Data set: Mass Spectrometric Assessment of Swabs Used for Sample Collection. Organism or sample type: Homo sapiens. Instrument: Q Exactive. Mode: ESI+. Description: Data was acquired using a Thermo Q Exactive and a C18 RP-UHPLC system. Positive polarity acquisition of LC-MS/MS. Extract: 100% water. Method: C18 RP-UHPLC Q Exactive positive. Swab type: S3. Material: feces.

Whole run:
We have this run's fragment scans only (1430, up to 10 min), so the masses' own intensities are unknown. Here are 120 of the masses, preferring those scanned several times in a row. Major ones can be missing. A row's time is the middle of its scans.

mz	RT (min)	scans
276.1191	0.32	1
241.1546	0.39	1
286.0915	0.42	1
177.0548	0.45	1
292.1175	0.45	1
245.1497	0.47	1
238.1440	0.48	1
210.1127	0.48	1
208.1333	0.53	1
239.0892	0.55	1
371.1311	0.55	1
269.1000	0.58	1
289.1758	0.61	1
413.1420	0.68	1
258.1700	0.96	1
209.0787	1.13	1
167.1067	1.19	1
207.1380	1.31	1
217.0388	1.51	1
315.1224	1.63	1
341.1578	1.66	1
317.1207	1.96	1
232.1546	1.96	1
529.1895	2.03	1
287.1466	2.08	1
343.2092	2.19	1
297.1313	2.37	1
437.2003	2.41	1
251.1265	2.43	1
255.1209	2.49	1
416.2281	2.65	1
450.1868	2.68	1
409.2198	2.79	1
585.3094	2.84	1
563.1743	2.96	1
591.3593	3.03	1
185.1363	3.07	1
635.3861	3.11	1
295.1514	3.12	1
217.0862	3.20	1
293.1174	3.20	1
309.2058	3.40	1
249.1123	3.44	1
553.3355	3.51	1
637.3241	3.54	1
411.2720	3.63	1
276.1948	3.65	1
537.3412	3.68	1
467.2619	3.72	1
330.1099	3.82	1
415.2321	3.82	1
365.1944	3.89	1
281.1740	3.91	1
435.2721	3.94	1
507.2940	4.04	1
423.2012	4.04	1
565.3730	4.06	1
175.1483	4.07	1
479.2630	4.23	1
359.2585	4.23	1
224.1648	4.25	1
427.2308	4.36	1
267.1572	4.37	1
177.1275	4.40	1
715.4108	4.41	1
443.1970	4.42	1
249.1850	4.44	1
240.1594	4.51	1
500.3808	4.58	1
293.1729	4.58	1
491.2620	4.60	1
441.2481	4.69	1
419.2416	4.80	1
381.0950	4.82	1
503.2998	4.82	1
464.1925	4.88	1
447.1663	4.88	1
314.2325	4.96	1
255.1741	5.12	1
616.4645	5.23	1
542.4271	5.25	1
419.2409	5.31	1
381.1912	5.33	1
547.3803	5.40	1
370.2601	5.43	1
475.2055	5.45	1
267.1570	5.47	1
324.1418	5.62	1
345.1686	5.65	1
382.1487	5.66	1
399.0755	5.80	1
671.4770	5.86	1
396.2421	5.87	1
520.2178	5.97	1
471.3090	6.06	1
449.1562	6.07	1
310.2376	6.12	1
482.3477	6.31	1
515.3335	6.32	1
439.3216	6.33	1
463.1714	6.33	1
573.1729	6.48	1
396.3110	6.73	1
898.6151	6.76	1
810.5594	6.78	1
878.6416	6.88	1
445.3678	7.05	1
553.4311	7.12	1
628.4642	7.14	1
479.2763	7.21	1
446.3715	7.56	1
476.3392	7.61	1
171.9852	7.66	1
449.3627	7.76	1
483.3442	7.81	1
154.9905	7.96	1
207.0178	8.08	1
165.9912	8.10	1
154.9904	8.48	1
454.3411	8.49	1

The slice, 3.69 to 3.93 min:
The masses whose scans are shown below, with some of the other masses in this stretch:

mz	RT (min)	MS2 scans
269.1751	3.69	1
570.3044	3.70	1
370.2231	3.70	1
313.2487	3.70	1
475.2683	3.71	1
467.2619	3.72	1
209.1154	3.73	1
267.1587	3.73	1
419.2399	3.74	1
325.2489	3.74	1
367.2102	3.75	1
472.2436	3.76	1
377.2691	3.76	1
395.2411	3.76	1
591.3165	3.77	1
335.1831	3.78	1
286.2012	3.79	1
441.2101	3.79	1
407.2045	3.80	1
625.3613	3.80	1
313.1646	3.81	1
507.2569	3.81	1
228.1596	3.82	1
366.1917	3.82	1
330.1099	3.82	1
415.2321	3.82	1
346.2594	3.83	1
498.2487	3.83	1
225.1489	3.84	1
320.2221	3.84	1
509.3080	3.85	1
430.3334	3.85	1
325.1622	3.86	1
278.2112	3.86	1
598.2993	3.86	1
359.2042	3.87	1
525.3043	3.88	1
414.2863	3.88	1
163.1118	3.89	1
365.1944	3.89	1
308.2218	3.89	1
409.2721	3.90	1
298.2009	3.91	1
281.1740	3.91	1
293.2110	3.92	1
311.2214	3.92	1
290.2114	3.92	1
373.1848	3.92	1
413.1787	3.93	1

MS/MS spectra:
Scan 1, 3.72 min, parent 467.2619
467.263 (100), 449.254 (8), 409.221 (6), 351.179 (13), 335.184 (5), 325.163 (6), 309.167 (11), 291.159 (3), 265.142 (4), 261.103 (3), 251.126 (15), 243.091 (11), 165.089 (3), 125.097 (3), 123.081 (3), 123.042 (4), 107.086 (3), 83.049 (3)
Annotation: C23H40NaO8+; most likely C23H40O8 as [M+Na]+. No structure assigned.
Assigned peaks: 467.263: C23H40NaO8+ (precursor); 409.221: C20H34NaO7+ (loss of C3H6O); 351.179: C17H28NaO6+; 335.184: C17H28NaO5+; 325.163: C15H26NaO6+; 309.167: C15H26NaO5+; 265.142: C13H22NaO4+; 251.126: C12H20NaO4+; 165.089: C8H14NaO2+; 125.097: C8H13O+; 123.081: C8H11O+; 123.042: C5H8NaO2+; 107.086: C8H11+; 83.049: C5H7O+

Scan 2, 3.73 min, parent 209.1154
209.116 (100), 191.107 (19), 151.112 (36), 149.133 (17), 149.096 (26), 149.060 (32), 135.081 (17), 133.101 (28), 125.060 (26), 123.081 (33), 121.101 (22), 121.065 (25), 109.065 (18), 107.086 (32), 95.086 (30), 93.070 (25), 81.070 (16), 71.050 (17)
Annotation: Ion formula probably C10H18NaO3+. This spectrum alone may not be enough to confirm it.
Assigned peaks: 209.116: C10H18NaO3+ (precursor); 151.112: C10H15O+; 149.096: C10H13O+; 135.081: C9H11O+; 133.101: C10H13+; 125.060: C7H9O2+; 123.081: C8H11O+; 121.101: C9H13+; 121.065: C8H9O+; 109.065: C7H9O+; 107.086: C8H11+; 95.086: C7H11+; 93.070: C7H9+; 81.070: C6H9+; 71.050: C4H7O+

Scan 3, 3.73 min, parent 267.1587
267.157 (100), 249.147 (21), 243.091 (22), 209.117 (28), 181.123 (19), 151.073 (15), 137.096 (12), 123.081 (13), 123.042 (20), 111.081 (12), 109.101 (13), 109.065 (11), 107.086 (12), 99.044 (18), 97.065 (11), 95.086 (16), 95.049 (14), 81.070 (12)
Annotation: Fragments with one fitting formula: 137.096 C9H13O+, 123.081 C8H11O+, 111.081 C7H11O+, 109.101 C8H13+, 109.065 C7H9O+, 107.086 C8H11+, 99.044 C5H7O2+, 97.065 C6H9O+, 95.086 C7H11+, 95.049 C6H7O+, 81.070 C6H9+.

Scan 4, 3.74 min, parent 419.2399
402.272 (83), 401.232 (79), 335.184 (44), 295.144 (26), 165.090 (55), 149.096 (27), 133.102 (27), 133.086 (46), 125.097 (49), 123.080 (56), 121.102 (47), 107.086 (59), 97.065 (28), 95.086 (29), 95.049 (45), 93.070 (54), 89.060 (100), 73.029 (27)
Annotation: Fragments with one fitting formula: 149.096 C10H13O+, 133.102 C10H13+, 133.086 C6H13O3+, 125.097 C8H13O+, 123.080 C8H11O+, 121.102 C9H13+, 107.086 C8H11+, 97.065 C6H9O+, 95.086 C7H11+, 95.049 C6H7O+, 93.070 C7H9+, 89.060 C4H9O2+, 73.029 C3H5O2+. Commonly read as 133.086 (polyethylene glycol unit), 89.060 (polyethylene glycol unit), though other structures fit.

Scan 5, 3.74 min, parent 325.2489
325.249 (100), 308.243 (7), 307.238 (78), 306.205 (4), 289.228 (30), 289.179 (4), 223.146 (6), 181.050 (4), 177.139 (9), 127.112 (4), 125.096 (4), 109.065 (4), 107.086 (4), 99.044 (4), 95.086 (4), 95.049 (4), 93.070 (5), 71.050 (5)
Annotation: C18H33N2O3+; most likely C18H32N2O3 as [M+H]+. No structure assigned.
Assigned peaks: 325.249: C18H33N2O3+ (precursor); 307.238: C18H31N2O2+ (loss of H2O); 289.228: C18H29N2O+ (loss of 2 H2O); 223.146: C12H19N2O2+; 177.139: C11H17N2+; 127.112: C8H15O+; 125.096: C8H13O+; 109.065: C7H9O+; 107.086: C8H11+; 99.044: C5H7O2+; 95.086: C7H11+; 95.049: C6H7O+; 93.070: C7H9+; 71.050: C4H7O+

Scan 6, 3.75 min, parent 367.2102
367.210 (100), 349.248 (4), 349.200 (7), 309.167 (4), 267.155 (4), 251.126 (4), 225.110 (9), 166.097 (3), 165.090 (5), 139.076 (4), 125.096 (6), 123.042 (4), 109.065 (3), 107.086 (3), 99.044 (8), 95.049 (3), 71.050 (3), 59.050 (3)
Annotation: C18H32NaO6+; most likely C18H32O6 as [M+Na]+. No structure assigned. A better scan would help confirm this.
Assigned peaks: 367.210: C18H32NaO6+ (precursor); 349.200: C18H30NaO5+ (loss of H2O); 309.167: C15H26NaO5+ (loss of C3H6O); 251.126: C12H20NaO4+; 225.110: C10H18NaO4+; 139.076: C8H11O2+; 125.096: C8H13O+; 123.042: C5H8NaO2+; 109.065: C7H9O+; 107.086: C8H11+; 99.044: C5H7O2+; 95.049: C6H7O+; 71.050: C4H7O+; 59.050: C3H7O+

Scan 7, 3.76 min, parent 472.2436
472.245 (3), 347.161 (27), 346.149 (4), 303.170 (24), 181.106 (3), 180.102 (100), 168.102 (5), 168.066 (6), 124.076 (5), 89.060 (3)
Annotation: Fragments with one fitting formula: 168.066 C8H10NO3+, 124.076 C7H10NO+. Ranked ion formulas (unconfirmed): C25H34N3O6+ 0.26.

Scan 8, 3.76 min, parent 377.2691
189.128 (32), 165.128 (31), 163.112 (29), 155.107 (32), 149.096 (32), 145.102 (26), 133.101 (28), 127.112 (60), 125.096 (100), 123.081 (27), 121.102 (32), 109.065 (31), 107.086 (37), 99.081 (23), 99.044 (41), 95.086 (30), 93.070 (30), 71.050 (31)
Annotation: The ion is best explained as C23H37O4+.
Assigned peaks: 189.128: C13H17O+; 165.128: C11H17O+; 163.112: C11H15O+; 155.107: C9H15O2+; 149.096: C10H13O+; 145.102: C11H13+; 133.101: C10H13+; 127.112: C8H15O+; 125.096: C8H13O+; 123.081: C8H11O+; 121.102: C9H13+; 109.065: C7H9O+; 107.086: C8H11+; 99.081: C6H11O+; 99.044: C5H7O2+; 95.086: C7H11+; 93.070: C7H9+; 71.050: C4H7O+

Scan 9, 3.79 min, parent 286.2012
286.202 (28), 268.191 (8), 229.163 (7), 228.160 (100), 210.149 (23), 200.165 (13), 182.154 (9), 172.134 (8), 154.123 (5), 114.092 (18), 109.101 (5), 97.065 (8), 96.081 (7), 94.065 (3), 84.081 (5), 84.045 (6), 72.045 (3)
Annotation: Composition C15H28NO4+; not identified further.
Assigned peaks: 286.202: C15H28NO4+ (precursor); 268.191: C15H26NO3+ (loss of H2O); 228.160: C12H22NO3+ (loss of C3H6O); 210.149: C12H20NO2+ (loss of C3H8O2); 200.165: C11H22NO2+ (loss of C4H6O2); 182.154: C11H20NO+; 172.134: C9H18NO2+; 154.123: C9H16NO+; 114.092: C6H12NO+; 109.101: C8H13+; 97.065: C6H9O+; 96.081: C6H10N+; 84.081: C5H10N+; 84.045: C4H6NO+

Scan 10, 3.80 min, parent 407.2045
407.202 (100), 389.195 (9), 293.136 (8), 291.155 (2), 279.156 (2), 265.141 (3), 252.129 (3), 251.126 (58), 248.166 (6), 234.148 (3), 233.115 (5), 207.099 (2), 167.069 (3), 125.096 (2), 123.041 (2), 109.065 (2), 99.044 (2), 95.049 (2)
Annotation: Neutral losses: H2O to 389.195.

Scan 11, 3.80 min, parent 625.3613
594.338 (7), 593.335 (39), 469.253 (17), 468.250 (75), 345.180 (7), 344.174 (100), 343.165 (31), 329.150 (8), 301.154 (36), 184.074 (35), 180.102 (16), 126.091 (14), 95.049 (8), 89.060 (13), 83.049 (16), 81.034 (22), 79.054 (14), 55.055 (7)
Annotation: Neutral losses: CH4O to 593.335. Fragments with one fitting formula: 126.091 C7H12NO+, 95.049 C6H7O+, 89.060 C4H9O2+, 83.049 C5H7O+, 81.034 C5H5O+, 79.054 C6H7+, 55.055 C4H7+.

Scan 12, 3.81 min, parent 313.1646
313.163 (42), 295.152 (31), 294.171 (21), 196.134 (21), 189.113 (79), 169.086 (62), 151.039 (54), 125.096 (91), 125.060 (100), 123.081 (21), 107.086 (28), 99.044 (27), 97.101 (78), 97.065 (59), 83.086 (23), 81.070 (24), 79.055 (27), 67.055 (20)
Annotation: Composition C16H25O6+; not identified further.
Assigned peaks: 313.163: C16H25O6+ (precursor); 189.113: C9H17O4+; 169.086: C9H13O3+; 151.039: C8H7O3+; 125.096: C8H13O+; 125.060: C7H9O2+; 123.081: C8H11O+; 107.086: C8H11+; 99.044: C5H7O2+; 97.101: C7H13+; 97.065: C6H9O+; 83.086: C6H11+; 81.070: C6H9+; 79.055: C6H7+; 67.055: C5H7+

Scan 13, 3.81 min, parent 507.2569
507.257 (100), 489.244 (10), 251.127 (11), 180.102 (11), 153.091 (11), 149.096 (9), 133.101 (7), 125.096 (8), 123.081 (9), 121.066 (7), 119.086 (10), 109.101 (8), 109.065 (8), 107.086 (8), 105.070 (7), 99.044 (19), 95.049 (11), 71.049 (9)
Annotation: Fragments with one fitting formula: 149.096 C10H13O+, 133.101 C10H13+, 125.096 C8H13O+, 123.081 C8H11O+, 121.066 C8H9O+, 119.086 C9H11+, 109.101 C8H13+, 109.065 C7H9O+, 107.086 C8H11+, 105.070 C8H9+, 99.044 C5H7O2+, 95.049 C6H7O+, 71.049 C4H7O+.

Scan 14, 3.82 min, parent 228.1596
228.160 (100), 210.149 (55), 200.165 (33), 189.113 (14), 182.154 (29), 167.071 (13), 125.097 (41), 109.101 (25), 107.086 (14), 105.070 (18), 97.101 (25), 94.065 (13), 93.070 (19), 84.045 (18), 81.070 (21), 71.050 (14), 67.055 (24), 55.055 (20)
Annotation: Composition C12H22NO3+; not identified further.
Assigned peaks: 228.160: C12H22NO3+ (precursor); 210.149: C12H20NO2+ (loss of H2O); 200.165: C11H22NO2+ (loss of CO); 182.154: C11H20NO+ (loss of CH2O2); 125.097: C8H13O+; 109.101: C8H13+; 107.086: C8H11+; 105.070: C8H9+; 97.101: C7H13+; 94.065: C6H8N+; 93.070: C7H9+; 84.045: C4H6NO+; 81.070: C6H9+; 71.050: C4H7O+; 67.055: C5H7+; 55.055: C4H7+

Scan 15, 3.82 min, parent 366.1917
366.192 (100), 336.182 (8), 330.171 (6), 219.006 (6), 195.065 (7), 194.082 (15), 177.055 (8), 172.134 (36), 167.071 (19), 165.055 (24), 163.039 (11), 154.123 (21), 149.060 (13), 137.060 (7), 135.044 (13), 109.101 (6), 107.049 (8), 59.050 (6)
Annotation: Ion formula probably C19H28NO6+.
Assigned peaks: 366.192: C19H28NO6+ (precursor); 336.182: C18H26NO5+ (loss of CH2O); 330.171: C19H24NO4+ (loss of 2 H2O); 195.065: C10H11O4+; 194.082: C10H12NO3+; 177.055: C10H9O3+; 172.134: C9H18NO2+; 167.071: C9H11O3+; 165.055: C9H9O3+; 163.039: C9H7O3+; 154.123: C9H16NO+; 149.060: C9H9O2+; 137.060: C8H9O2+; 135.044: C8H7O2+; 109.101: C8H13+; 107.049: C7H7O+; 59.050: C3H7O+

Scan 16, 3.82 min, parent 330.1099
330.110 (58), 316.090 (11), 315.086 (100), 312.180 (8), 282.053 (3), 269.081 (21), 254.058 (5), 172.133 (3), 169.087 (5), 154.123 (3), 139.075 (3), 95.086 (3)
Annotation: Ranked ion formulas (unconfirmed): C14H21NO6P+ 0.49.

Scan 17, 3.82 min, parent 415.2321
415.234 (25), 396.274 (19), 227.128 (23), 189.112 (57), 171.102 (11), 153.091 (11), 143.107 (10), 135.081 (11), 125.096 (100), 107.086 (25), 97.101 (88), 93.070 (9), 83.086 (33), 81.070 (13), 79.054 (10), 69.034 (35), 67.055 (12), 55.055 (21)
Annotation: Composition C21H35O8+; not identified further.
Assigned peaks: 415.234: C21H35O8+ (precursor); 227.128: C12H19O4+; 189.112: C9H17O4+; 171.102: C9H15O3+; 153.091: C9H13O2+; 143.107: C8H15O2+; 135.081: C9H11O+; 125.096: C8H13O+; 107.086: C8H11+; 97.101: C7H13+; 93.070: C7H9+; 83.086: C6H11+; 81.070: C6H9+; 79.054: C6H7+; 69.034: C4H5O+; 67.055: C5H7+; 55.055: C4H7+

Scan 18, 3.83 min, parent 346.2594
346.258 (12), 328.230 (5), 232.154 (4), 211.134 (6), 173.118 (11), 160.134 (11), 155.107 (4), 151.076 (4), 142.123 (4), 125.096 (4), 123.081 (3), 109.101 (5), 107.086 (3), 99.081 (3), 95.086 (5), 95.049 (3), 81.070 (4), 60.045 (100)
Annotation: Ion formula probably C18H36NO5+. This ion alone may not settle the call.
Assigned peaks: 346.258: C18H36NO5+ (precursor); 232.154: C11H22NO4+; 173.118: C9H17O3+; 160.134: C8H18NO2+; 109.101: C8H13+; 95.086: C7H11+; 81.070: C6H9+

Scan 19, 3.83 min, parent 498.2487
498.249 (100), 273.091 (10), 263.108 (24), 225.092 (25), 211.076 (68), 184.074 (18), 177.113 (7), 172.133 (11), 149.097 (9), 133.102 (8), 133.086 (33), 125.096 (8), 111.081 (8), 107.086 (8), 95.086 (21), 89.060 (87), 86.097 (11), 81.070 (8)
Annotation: Ion formula probably C28H36NO7+.
Assigned peaks: 498.249: C28H36NO7+ (precursor); 273.091: C19H13O2+; 263.108: C18H15O2+; 225.092: C15H13O2+; 211.076: C14H11O2+; 172.133: C9H18NO2+; 149.097: C10H13O+; 133.102: C10H13+; 125.096: C8H13O+; 111.081: C7H11O+; 107.086: C8H11+; 95.086: C7H11+; 86.097: C5H12N+; 81.070: C6H9+
Candidates for C28H35NO7 [M+H]+, with the chance of each: CCC1(C)OC(Oc2ccc(-c3cccc(C(=O)NC)c3)cc2C)C(OC(C)=O)C(OC(C)=O)C1C: 0.14; CNC(=O)c1cccc(-c2ccc(OC3OC(C(C)C)C(C)C(OC(C)=O)C3OC(C)=O)c(C)c2)c1: 0.08; CCC1OC(Oc2ccc(-c3cccc(C(=O)NC)c3)cc2C)C(C)(OC(C)=O)C(OC(C)=O)C1C: 0.03; not listed: 0.75

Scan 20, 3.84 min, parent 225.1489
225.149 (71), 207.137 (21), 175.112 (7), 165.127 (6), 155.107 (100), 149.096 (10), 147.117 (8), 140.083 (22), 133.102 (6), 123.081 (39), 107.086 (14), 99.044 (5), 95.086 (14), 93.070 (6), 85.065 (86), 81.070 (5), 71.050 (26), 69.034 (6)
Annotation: Composition C13H21O3+; not identified further.
Assigned peaks: 225.149: C13H21O3+ (precursor); 207.137: C13H19O2+ (loss of H2O); 175.112: C12H15O+; 165.127: C11H17O+ (loss of C2H4O2); 155.107: C9H15O2+ (loss of C4H6O); 149.096: C10H13O+ (loss of C3H8O2); 147.117: C11H15+ (loss of C2H6O3); 133.102: C10H13+ (loss of C3H8O3); 123.081: C8H11O+; 107.086: C8H11+; 99.044: C5H7O2+; 95.086: C7H11+; 93.070: C7H9+; 85.065: C5H9O+; 81.070: C6H9+; 71.050: C4H7O+; 69.034: C4H5O+

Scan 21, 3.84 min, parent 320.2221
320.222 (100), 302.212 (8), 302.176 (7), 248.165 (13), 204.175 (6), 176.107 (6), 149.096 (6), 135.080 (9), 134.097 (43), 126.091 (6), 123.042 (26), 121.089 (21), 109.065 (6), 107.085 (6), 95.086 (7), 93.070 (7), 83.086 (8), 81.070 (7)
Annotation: Composition C19H30NO3+; not identified further.
Assigned peaks: 320.222: C19H30NO3+ (precursor); 302.212: C19H28NO2+ (loss of H2O); 248.165: C15H22NO2+ (loss of C4H8O); 204.175: C14H22N+; 176.107: C11H14NO+; 149.096: C10H13O+; 135.080: C9H11O+; 109.065: C7H9O+; 107.085: C8H11+; 95.086: C7H11+; 93.070: C7H9+; 83.086: C6H11+; 81.070: C6H9+

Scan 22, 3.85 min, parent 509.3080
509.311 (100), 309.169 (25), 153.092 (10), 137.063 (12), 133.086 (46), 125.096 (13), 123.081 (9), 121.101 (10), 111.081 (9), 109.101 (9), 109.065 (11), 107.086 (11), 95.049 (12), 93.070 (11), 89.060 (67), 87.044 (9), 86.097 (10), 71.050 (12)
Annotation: Fragments with one fitting formula: 133.086 C6H13O3+, 125.096 C8H13O+, 123.081 C8H11O+, 121.101 C9H13+, 111.081 C7H11O+, 109.101 C8H13+, 109.065 C7H9O+, 107.086 C8H11+, 95.049 C6H7O+, 93.070 C7H9+, 89.060 C4H9O2+, 87.044 C4H7O2+, 86.097 C5H12N+, 71.050 C4H7O+. Commonly read as 133.086 (polyethylene glycol unit), 89.060 (polyethylene glycol unit), though other structures fit.

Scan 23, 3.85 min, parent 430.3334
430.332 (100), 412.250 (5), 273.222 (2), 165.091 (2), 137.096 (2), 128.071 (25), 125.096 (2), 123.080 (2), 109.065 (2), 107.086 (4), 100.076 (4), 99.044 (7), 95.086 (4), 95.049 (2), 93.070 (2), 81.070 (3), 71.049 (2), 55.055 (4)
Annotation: Composition C27H44NO3+; not identified further. A better scan would help confirm this.
Assigned peaks: 430.332: C27H44NO3+ (precursor); 273.222: C19H29O+; 165.091: C10H13O2+; 137.096: C9H13O+; 128.071: C6H10NO2+; 125.096: C8H13O+; 123.080: C8H11O+; 109.065: C7H9O+; 107.086: C8H11+; 100.076: C5H10NO+; 99.044: C5H7O2+; 95.086: C7H11+; 95.049: C6H7O+; 93.070: C7H9+; 81.070: C6H9+; 71.049: C4H7O+; 55.055: C4H7+

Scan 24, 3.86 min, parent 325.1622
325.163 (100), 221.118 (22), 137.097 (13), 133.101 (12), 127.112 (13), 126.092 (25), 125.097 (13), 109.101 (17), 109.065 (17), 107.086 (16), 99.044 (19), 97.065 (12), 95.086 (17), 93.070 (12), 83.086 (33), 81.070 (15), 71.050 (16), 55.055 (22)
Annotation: C15H26NaO6+; most likely C15H26O6 as [M+Na]+. No structure assigned. This ion alone may not settle the call.
Assigned peaks: 325.163: C15H26NaO6+ (precursor); 221.118: C13H17O3+; 137.097: C9H13O+; 133.101: C10H13+; 127.112: C8H15O+; 125.097: C8H13O+; 109.101: C8H13+; 109.065: C7H9O+; 107.086: C8H11+; 99.044: C5H7O2+; 97.065: C6H9O+; 95.086: C7H11+; 93.070: C7H9+; 83.086: C6H11+; 81.070: C6H9+; 71.050: C4H7O+; 55.055: C4H7+

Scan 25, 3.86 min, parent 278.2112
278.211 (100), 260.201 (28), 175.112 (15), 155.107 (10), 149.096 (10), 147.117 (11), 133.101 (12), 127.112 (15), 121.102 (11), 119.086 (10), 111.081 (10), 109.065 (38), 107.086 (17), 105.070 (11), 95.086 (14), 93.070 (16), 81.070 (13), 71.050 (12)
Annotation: Composition C17H28NO2+; not identified further.
Assigned peaks: 278.211: C17H28NO2+ (precursor); 260.201: C17H26NO+ (loss of H2O); 175.112: C12H15O+; 155.107: C9H15O2+; 149.096: C10H13O+; 147.117: C11H15+; 133.101: C10H13+; 127.112: C8H15O+; 121.102: C9H13+; 119.086: C9H11+; 111.081: C7H11O+; 109.065: C7H9O+; 107.086: C8H11+; 105.070: C8H9+; 95.086: C7H11+; 93.070: C7H9+; 81.070: C6H9+; 71.050: C4H7O+

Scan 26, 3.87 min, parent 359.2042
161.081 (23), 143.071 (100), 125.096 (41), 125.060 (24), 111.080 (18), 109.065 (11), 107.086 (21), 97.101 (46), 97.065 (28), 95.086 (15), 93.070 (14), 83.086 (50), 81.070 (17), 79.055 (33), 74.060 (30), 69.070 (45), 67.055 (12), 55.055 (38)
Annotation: Ion formula probably C16H32NaO7+. This spectrum alone may not be enough to confirm it.
Assigned peaks: 161.081: C7H13O4+; 143.071: C7H11O3+; 125.096: C8H13O+; 125.060: C7H9O2+; 111.080: C7H11O+; 109.065: C7H9O+; 107.086: C8H11+; 97.101: C7H13+; 97.065: C6H9O+; 95.086: C7H11+; 93.070: C7H9+; 83.086: C6H11+; 81.070: C6H9+; 79.055: C6H7+; 69.070: C5H9+; 67.055: C5H7+; 55.055: C4H7+

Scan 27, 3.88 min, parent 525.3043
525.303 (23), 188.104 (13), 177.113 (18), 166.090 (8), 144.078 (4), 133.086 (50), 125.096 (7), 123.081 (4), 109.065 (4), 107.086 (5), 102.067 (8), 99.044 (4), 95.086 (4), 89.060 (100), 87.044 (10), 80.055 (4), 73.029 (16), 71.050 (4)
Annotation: Fragments with one fitting formula: 133.086 C6H13O3+, 125.096 C8H13O+, 89.060 C4H9O2+, 87.044 C4H7O2+, 73.029 C3H5O2+. Commonly read as 133.086 (polyethylene glycol unit), 89.060 (polyethylene glycol unit), though other structures fit.

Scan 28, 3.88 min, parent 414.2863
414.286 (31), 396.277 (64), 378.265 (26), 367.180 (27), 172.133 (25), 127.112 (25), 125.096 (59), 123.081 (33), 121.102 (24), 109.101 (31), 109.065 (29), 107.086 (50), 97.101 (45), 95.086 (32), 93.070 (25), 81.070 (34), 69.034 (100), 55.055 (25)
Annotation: Neutral losses: H2O to 396.277, 2 H2O to 378.265. Ranked ion formulas (unconfirmed): C22H40NO6+ 0.79. Top candidate: [M+H]+ of C22H39NO6. Under C22H40NO6+: assigned product ions: 396.277 C22H38NO5+, 378.265 C22H36NO4+, 172.133 C9H18NO2+, 127.112 C8H15O+, 125.096 C8H13O+, 123.081 C8H11O+, 121.102 C9H13+, 109.101 C8H13+, 109.065 C7H9O+, 107.086 C8H11+, 97.101 C7H13+, 95.086 C7H11+, 93.070 C7H9+, 81.070 C6H9+, 69.034 C4H5O+, 55.055 C4H7+.

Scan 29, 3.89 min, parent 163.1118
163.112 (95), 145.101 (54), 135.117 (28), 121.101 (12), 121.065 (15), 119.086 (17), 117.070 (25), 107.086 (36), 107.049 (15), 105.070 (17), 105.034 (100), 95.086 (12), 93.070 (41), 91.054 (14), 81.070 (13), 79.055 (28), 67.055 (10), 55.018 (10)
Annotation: Composition C11H15O+; not identified further.
Assigned peaks: 163.112: C11H15O+ (precursor); 145.101: C11H13+ (loss of H2O); 135.117: C10H15+ (loss of CO); 121.101: C9H13+ (loss of C2H2O); 121.065: C8H9O+ (loss of C3H6); 119.086: C9H11+ (loss of C2H4O); 117.070: C9H9+ (loss of C2H6O); 107.086: C8H11+ (loss of C3H4O); 107.049: C7H7O+ (loss of C4H8); 105.070: C8H9+ (loss of C3H6O); 105.034: C7H5O+ (loss of C4H10); 95.086: C7H11+ (loss of C4H4O); 93.070: C7H9+ (loss of C4H6O); 91.054: C7H7+ (loss of C4H8O); 81.070: C6H9+ (loss of C5H6O); 79.055: C6H7+ (loss of C5H8O); 67.055: C5H7+ (loss of C6H8O); 55.018: C3H3O+

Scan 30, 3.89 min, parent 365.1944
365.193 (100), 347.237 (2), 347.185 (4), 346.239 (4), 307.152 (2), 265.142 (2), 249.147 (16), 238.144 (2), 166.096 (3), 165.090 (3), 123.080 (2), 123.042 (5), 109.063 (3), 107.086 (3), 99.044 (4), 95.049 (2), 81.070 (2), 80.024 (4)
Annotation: Neutral losses: H2O to 347.185. Fragments with one fitting formula: 107.086 C8H11+, 99.044 C5H7O2+, 95.049 C6H7O+, 81.070 C6H9+.

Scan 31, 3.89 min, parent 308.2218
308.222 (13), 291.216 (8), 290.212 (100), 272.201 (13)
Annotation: Composition C18H30NO3+; not identified further.
Assigned peaks: 308.222: C18H30NO3+ (precursor); 290.212: C18H28NO2+ (loss of H2O); 272.201: C18H26NO+ (loss of 2 H2O)
Candidates for C18H29NO3 [M+H]+, with the chance of each: 1-hydroxy-12-(5-hydroxy-6-methylpyridin-2-yl)dodecan-6-one, Cc1nc(CCCCCCC(=O)CCCCCO)ccc1O: 0.07; O=C(O)CC1(CN2CC3(CCCCC3)CC2=O)CCCCC1: 0.05; CC(=O)CCCCCCCCCCc1nc(CO)ccc1O (in silico): 0.03; not listed: 0.85

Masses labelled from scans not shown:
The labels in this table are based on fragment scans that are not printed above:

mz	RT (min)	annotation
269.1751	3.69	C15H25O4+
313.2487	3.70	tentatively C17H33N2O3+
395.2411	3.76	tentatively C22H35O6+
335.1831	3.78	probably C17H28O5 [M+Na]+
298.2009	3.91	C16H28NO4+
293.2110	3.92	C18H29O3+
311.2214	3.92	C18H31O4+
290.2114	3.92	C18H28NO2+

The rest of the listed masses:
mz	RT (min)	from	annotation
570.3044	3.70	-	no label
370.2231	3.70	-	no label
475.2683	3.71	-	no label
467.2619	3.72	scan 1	probably C23H40O8 [M+Na]+
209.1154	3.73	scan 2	tentatively C10H18NaO3+
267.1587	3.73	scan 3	no label
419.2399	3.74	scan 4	no label
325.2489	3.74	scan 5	probably C18H32N2O3 [M+H]+
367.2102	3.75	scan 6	probably C18H32O6 [M+Na]+
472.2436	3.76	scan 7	no label
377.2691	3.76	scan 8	C23H37O4+
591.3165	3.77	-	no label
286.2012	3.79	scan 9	C15H28NO4+
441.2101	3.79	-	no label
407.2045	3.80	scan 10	no label
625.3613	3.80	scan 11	no label
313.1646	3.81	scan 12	C16H25O6+
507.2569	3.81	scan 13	no label
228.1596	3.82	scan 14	C12H22NO3+
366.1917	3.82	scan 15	tentatively C19H28NO6+
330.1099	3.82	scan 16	no label
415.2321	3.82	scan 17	C21H35O8+
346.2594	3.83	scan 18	tentatively C18H36NO5+
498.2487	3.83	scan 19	tentatively C28H36NO7+
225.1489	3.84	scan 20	C13H21O3+
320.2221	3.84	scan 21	C19H30NO3+
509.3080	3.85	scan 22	no label
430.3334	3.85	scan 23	probably C27H44NO3+
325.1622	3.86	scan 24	probably C15H26O6 [M+Na]+
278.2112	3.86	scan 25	C17H28NO2+
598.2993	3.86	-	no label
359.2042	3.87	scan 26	tentatively C16H32NaO7+
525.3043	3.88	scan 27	no label
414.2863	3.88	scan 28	no label
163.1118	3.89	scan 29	C11H15O+
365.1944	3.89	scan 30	no label
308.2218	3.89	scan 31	C18H30NO3+
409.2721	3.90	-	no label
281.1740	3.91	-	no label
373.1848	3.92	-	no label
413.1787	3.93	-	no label